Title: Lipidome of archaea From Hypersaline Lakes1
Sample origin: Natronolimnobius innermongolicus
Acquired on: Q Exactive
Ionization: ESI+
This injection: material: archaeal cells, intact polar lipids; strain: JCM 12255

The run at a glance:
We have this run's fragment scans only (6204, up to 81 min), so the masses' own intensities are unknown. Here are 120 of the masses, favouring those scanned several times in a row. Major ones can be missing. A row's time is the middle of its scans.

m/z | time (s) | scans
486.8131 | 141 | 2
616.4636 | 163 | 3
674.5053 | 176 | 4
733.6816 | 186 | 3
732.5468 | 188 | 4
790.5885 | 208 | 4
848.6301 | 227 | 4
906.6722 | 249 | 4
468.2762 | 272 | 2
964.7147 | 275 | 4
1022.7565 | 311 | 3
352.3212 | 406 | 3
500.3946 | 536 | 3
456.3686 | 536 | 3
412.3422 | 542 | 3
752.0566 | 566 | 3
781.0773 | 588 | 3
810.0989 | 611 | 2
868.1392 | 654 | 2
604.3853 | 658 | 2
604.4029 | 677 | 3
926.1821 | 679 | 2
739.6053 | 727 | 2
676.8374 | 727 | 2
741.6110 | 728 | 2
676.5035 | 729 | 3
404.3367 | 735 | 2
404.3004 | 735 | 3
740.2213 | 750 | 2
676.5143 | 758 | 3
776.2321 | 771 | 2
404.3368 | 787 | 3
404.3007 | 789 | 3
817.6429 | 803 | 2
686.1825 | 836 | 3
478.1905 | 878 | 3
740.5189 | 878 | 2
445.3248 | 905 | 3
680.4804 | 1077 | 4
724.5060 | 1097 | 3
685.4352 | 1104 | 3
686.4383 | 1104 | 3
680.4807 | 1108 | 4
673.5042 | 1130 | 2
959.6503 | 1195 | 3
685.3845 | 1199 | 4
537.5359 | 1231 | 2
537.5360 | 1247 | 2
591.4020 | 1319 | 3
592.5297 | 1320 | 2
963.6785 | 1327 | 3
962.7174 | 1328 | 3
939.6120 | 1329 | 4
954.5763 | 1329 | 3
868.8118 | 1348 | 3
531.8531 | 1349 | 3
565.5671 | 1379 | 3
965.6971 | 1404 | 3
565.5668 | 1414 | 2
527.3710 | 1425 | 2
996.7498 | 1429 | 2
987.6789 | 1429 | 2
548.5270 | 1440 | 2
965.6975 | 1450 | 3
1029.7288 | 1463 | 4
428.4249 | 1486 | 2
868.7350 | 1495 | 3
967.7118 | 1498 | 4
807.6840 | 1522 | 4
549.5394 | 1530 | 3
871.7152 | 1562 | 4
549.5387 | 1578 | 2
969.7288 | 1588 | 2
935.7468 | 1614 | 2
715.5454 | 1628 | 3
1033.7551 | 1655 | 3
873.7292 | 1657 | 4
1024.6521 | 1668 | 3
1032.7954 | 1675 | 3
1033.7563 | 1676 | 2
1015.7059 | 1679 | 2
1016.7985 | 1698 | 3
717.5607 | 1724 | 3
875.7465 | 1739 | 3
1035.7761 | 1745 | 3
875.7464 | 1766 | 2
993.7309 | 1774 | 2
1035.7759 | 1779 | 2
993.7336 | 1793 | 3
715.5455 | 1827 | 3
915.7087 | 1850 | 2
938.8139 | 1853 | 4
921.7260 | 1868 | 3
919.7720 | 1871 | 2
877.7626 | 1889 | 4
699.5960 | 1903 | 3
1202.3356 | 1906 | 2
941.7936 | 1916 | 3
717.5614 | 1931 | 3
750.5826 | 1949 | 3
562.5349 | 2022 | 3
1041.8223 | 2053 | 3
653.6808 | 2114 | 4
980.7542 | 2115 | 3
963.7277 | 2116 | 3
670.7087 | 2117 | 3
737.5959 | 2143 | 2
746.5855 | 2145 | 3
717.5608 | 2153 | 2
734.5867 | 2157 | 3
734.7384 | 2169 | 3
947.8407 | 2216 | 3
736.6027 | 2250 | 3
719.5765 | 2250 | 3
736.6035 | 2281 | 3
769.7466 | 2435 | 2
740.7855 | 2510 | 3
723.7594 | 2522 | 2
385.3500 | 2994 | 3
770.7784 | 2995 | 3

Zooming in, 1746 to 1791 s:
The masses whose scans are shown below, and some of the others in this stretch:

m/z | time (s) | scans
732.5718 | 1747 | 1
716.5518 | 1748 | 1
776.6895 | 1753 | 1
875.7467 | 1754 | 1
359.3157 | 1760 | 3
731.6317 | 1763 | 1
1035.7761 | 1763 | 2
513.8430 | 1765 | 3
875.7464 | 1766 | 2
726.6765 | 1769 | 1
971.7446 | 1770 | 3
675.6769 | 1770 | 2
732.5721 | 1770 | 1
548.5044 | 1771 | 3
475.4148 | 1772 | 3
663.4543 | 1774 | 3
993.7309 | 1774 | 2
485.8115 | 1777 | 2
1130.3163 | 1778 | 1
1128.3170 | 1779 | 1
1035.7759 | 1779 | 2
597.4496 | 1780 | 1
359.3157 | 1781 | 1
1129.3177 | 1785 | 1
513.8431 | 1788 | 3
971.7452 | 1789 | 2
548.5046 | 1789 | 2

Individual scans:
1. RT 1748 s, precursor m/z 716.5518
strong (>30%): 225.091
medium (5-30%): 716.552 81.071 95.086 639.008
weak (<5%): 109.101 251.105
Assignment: By mass alone: 95.086 C7H11+, 81.071 C6H9+.

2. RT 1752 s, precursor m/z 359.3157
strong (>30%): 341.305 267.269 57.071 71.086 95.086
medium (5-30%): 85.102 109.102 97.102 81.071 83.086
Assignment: Likely the lipid MG 18:0 (C21H42O4, [M+H]+).
Fragment ions:
  267.269: C18H35O+ (loss of C3H8O3)
  109.102: C8H13+
  97.102: C7H13+
  95.086: C7H11+
  85.102: C6H13+
  83.086: C6H11+
  81.071: C6H9+
  71.086: C5H11+
  57.071: C4H9+

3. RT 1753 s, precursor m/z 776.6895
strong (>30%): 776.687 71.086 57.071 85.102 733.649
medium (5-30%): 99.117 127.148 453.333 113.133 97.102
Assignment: By mass alone: 127.148 C9H19+, 113.133 C8H17+, 99.117 C7H15+, 97.102 C7H13+, 85.102 C6H13+, 71.086 C5H11+.

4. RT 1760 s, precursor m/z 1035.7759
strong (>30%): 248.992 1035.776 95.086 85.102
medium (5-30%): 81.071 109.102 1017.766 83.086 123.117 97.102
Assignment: By mass alone: 123.117 C9H15+, 109.102 C8H13+, 97.102 C7H13+, 95.086 C7H11+, 85.102 C6H13+, 83.086 C6H11+, 81.071 C6H9+.

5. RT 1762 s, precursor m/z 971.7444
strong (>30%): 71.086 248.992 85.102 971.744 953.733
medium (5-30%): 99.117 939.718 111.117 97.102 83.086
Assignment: By mass alone: 111.117 C8H15+, 99.117 C7H15+, 97.102 C7H13+, 85.102 C6H13+, 83.086 C6H11+, 71.086 C5H11+.

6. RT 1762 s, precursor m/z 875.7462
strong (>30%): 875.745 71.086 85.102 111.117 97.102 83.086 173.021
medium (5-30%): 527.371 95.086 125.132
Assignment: By mass alone: 111.117 C8H15+, 97.102 C7H13+, 95.086 C7H11+, 85.102 C6H13+, 83.086 C6H11+, 71.086 C5H11+.

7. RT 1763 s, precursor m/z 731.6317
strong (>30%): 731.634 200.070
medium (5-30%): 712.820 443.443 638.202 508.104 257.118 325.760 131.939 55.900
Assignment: Ion formula probably C48H84NaO3+. Another ion of the same compound would help confirm this.

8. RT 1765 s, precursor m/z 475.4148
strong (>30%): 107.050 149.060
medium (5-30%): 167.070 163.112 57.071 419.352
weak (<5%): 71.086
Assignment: [M+H]+ of C31H54O3; probably octadecyl 3-(3-tert-butyl-4-hydroxyphenyl)propanoate, CCCCCCCCCCCCCCCCCCOC(=O)CCc1ccc(O)c(C(C)(C)C)c1 or a near isomer.
Fragment ions:
  167.070: C9H11O3+
  163.112: C11H15O+
  149.060: C9H9O2+
  107.050: C7H7O+
  71.086: C5H11+
  57.071: C4H9+

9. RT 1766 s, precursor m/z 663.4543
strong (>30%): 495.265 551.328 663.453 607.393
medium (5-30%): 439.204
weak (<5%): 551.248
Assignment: Ion formula probably C42H64O4P+. The call may need more than this one scan.

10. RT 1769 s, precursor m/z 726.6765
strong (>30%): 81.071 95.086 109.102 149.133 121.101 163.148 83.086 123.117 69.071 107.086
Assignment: Ion C48H88NO3+, likely [M+NH4]+ of C48H84O3; structure open.
Fragment ions:
  163.148: C12H19+
  149.133: C11H17+
  123.117: C9H15+
  121.101: C9H13+
  109.102: C8H13+
  107.086: C8H11+
  95.086: C7H11+
  83.086: C6H11+
  81.071: C6H9+
  69.071: C5H9+

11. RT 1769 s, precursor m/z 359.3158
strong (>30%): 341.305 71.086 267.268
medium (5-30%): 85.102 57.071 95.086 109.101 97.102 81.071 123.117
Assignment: Likely the lipid MG 18:0 (C21H42O4, [M+H]+).
Fragment ions:
  123.117: C9H15+
  109.101: C8H13+
  97.102: C7H13+
  95.086: C7H11+
  85.102: C6H13+
  81.071: C6H9+
  71.086: C5H11+
  57.071: C4H9+

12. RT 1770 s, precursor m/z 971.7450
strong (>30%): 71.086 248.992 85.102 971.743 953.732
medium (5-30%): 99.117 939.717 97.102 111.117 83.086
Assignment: By mass alone: 111.117 C8H15+, 99.117 C7H15+, 97.102 C7H13+, 85.102 C6H13+, 83.086 C6H11+, 71.086 C5H11+.

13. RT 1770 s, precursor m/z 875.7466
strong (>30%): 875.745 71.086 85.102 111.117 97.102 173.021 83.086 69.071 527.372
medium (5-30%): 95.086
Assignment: By mass alone: 111.117 C8H15+, 97.102 C7H13+, 95.086 C7H11+, 85.102 C6H13+, 83.086 C6H11+, 71.086 C5H11+, 69.071 C5H9+.

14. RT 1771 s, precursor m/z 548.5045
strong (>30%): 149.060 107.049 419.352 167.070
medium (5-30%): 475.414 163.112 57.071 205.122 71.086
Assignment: [M+NH4]+ of C35H62O3; probably Irganox 1076, CCCCCCCCCCCCCCCCCCOC(=O)CCc1cc(C(C)(C)C)c(O)c(C(C)(C)C)c1 or a near isomer. Likely class: Fatty Acyls.
Fragment ions:
  205.122: C13H17O2+
  167.070: C9H11O3+
  163.112: C11H15O+
  149.060: C9H9O2+
  107.049: C7H7O+
  71.086: C5H11+
  57.071: C4H9+

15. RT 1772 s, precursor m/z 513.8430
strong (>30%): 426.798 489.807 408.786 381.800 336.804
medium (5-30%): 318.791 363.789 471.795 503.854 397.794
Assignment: Likely inorganic or metal-containing ion.

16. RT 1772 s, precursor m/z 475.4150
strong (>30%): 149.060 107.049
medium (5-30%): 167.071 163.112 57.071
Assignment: [M+H]+ of C31H54O3; probably octadecyl 3-(3-tert-butyl-4-hydroxyphenyl)propanoate, CCCCCCCCCCCCCCCCCCOC(=O)CCc1ccc(O)c(C(C)(C)C)c1 or a near isomer.
Fragment ions:
  167.071: C9H11O3+
  163.112: C11H15O+
  149.060: C9H9O2+
  107.049: C7H7O+
  57.071: C4H9+

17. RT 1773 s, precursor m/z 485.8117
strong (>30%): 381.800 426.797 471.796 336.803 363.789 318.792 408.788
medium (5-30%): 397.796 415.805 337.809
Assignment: Likely inorganic or metal-containing ion.

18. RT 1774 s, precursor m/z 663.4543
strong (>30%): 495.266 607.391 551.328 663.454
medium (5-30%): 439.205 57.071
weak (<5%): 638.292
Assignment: Ion formula probably C42H64O4P+. The call may need more than this one scan.

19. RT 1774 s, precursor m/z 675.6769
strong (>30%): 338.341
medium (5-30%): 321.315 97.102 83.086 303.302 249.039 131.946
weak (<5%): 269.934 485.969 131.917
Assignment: The ion at 338.341 would be the monomer if this is a proton-bound dimer. By mass alone: 97.102 C7H13+, 83.086 C6H11+.

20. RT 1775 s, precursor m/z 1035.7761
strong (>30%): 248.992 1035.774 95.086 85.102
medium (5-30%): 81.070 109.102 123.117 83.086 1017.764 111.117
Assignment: By mass alone: 123.117 C9H15+, 111.117 C8H15+, 109.102 C8H13+, 95.086 C7H11+, 85.102 C6H13+, 83.086 C6H11+, 81.070 C6H9+.

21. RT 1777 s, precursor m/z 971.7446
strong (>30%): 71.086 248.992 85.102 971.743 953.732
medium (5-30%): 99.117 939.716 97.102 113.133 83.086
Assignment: By mass alone: 113.133 C8H17+, 99.117 C7H15+, 97.102 C7H13+, 85.102 C6H13+, 83.086 C6H11+, 71.086 C5H11+.

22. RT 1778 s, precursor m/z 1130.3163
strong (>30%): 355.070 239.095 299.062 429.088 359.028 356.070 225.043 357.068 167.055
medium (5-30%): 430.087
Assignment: Likely siloxane background ion.

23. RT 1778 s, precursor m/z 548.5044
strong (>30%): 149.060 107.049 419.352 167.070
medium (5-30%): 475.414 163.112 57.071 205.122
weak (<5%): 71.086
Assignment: [M+NH4]+ of C35H62O3; probably Irganox 1076, CCCCCCCCCCCCCCCCCCOC(=O)CCc1cc(C(C)(C)C)c(O)c(C(C)(C)C)c1 or a near isomer. Likely class: Fatty Acyls.
Fragment ions:
  167.070: C9H11O3+
  163.112: C11H15O+
  149.060: C9H9O2+
  107.049: C7H7O+
  71.086: C5H11+
  57.071: C4H9+

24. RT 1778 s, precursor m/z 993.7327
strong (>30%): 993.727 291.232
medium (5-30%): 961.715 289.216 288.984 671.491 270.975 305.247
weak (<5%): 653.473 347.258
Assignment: Unknown.

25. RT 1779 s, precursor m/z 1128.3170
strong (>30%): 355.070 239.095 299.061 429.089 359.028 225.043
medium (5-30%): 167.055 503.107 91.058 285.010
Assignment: Likely siloxane background ion.

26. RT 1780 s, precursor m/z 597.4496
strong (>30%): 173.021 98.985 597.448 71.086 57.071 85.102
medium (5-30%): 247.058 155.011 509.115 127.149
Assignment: By mass alone: 127.149 C9H19+, 85.102 C6H13+, 71.086 C5H11+.

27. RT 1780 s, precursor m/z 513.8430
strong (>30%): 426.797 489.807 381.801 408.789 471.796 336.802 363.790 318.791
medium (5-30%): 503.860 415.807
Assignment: Likely inorganic or metal-containing ion.

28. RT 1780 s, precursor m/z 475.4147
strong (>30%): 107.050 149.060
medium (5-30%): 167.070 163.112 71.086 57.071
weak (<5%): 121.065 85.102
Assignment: [M+H]+ of C31H54O3; probably octadecyl 3-(3-tert-butyl-4-hydroxyphenyl)propanoate, CCCCCCCCCCCCCCCCCCOC(=O)CCc1ccc(O)c(C(C)(C)C)c1 or a near isomer.
Fragment ions:
  167.070: C9H11O3+
  163.112: C11H15O+
  149.060: C9H9O2+
  121.065: C8H9O+
  107.050: C7H7O+
  85.102: C6H13+
  71.086: C5H11+
  57.071: C4H9+

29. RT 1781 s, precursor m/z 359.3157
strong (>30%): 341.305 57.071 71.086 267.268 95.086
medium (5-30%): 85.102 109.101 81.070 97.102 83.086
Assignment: Likely the lipid MG 18:0 (C21H42O4, [M+H]+).
Fragment ions:
  109.101: C8H13+
  97.102: C7H13+
  95.086: C7H11+
  85.102: C6H13+
  83.086: C6H11+
  81.070: C6H9+
  71.086: C5H11+
  57.071: C4H9+

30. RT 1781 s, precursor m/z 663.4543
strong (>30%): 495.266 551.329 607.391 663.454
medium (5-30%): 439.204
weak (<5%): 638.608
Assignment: Likely Tris(2,4-di-tert-butylphenyl)phosphate, CC(C)(C)c1ccc(OP(=O)(Oc2ccc(C(C)(C)C)cc2C(C)(C)C)Oc2ccc(C(C)(C)C)cc2C(C)(C)C)c(C(C)(C)C)c1 (C42H63O4P, [M+H]+).

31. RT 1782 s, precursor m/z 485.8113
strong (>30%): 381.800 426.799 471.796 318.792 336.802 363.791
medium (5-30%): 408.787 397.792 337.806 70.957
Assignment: Likely inorganic or metal-containing ion.

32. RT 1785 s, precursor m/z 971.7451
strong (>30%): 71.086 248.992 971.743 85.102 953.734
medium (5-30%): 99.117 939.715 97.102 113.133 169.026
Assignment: By mass alone: 113.133 C8H17+, 99.117 C7H15+, 97.102 C7H13+, 85.102 C6H13+, 71.086 C5H11+.

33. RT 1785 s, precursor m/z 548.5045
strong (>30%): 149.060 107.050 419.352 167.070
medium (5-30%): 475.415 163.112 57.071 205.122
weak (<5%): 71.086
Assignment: [M+NH4]+ of C35H62O3; probably Irganox 1076, CCCCCCCCCCCCCCCCCCOC(=O)CCc1cc(C(C)(C)C)c(O)c(C(C)(C)C)c1 or a near isomer.
Fragment ions:
  205.122: C13H17O2+
  167.070: C9H11O3+
  163.112: C11H15O+
  149.060: C9H9O2+
  107.050: C7H7O+
  71.086: C5H11+
  57.071: C4H9+

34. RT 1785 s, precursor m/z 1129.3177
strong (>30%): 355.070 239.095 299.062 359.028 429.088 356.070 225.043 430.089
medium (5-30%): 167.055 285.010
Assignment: Likely siloxane background ion.

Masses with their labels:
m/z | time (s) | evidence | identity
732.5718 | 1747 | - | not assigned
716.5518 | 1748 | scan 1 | not assigned
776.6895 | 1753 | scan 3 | not assigned
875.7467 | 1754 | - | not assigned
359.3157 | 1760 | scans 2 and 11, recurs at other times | likely MG 18:0, C21H42O4 [M+H]+ (perhaps background, or a peak's tail)
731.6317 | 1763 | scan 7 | tentatively C48H84NaO3+
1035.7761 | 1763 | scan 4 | not assigned
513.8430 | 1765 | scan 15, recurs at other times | probably an inorganic or metal-containing ion (perhaps background, or a peak's tail)
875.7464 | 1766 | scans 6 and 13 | not assigned
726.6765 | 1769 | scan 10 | probably C48H84O3 [M+NH4]+
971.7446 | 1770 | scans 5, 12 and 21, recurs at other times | not assigned (perhaps background, or a peak's tail)
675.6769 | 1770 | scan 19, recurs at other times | not assigned (perhaps background, or a peak's tail)
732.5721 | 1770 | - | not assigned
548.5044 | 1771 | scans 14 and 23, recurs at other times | likely Irganox 1076 or an isomer, C35H62O3 [M+NH4]+, usually a lab contaminant (perhaps background, or a peak's tail)
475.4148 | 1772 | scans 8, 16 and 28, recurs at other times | likely octadecyl 3-(3-tert-butyl-4-hydroxyphenyl)propanoate or an isomer, C31H54O3 [M+H]+, usually a lab contaminant (perhaps background, or a peak's tail)
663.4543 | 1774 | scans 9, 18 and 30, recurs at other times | likely Tris(2,4-di-tert-butylphenyl)phosphate, C42H63O4P [M+H]+, usually a lab contaminant (perhaps background, or a peak's tail)
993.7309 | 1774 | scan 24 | not assigned
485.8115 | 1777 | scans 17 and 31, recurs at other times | probably an inorganic or metal-containing ion (perhaps background, or a peak's tail)
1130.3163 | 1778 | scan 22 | probably a siloxane background ion
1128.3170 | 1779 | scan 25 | probably a siloxane background ion
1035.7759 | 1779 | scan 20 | not assigned
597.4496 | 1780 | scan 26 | not assigned
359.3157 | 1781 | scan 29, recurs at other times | likely MG 18:0, C21H42O4 [M+H]+ (perhaps background, or a peak's tail)
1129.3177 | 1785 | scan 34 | probably a siloxane background ion
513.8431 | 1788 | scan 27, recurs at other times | probably an inorganic or metal-containing ion (perhaps background, or a peak's tail)
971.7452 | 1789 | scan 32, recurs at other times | not assigned (perhaps background, or a peak's tail)
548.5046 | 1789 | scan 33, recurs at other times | likely Irganox 1076 or an isomer, C35H62O3 [M+NH4]+, usually a lab contaminant (perhaps background, or a peak's tail)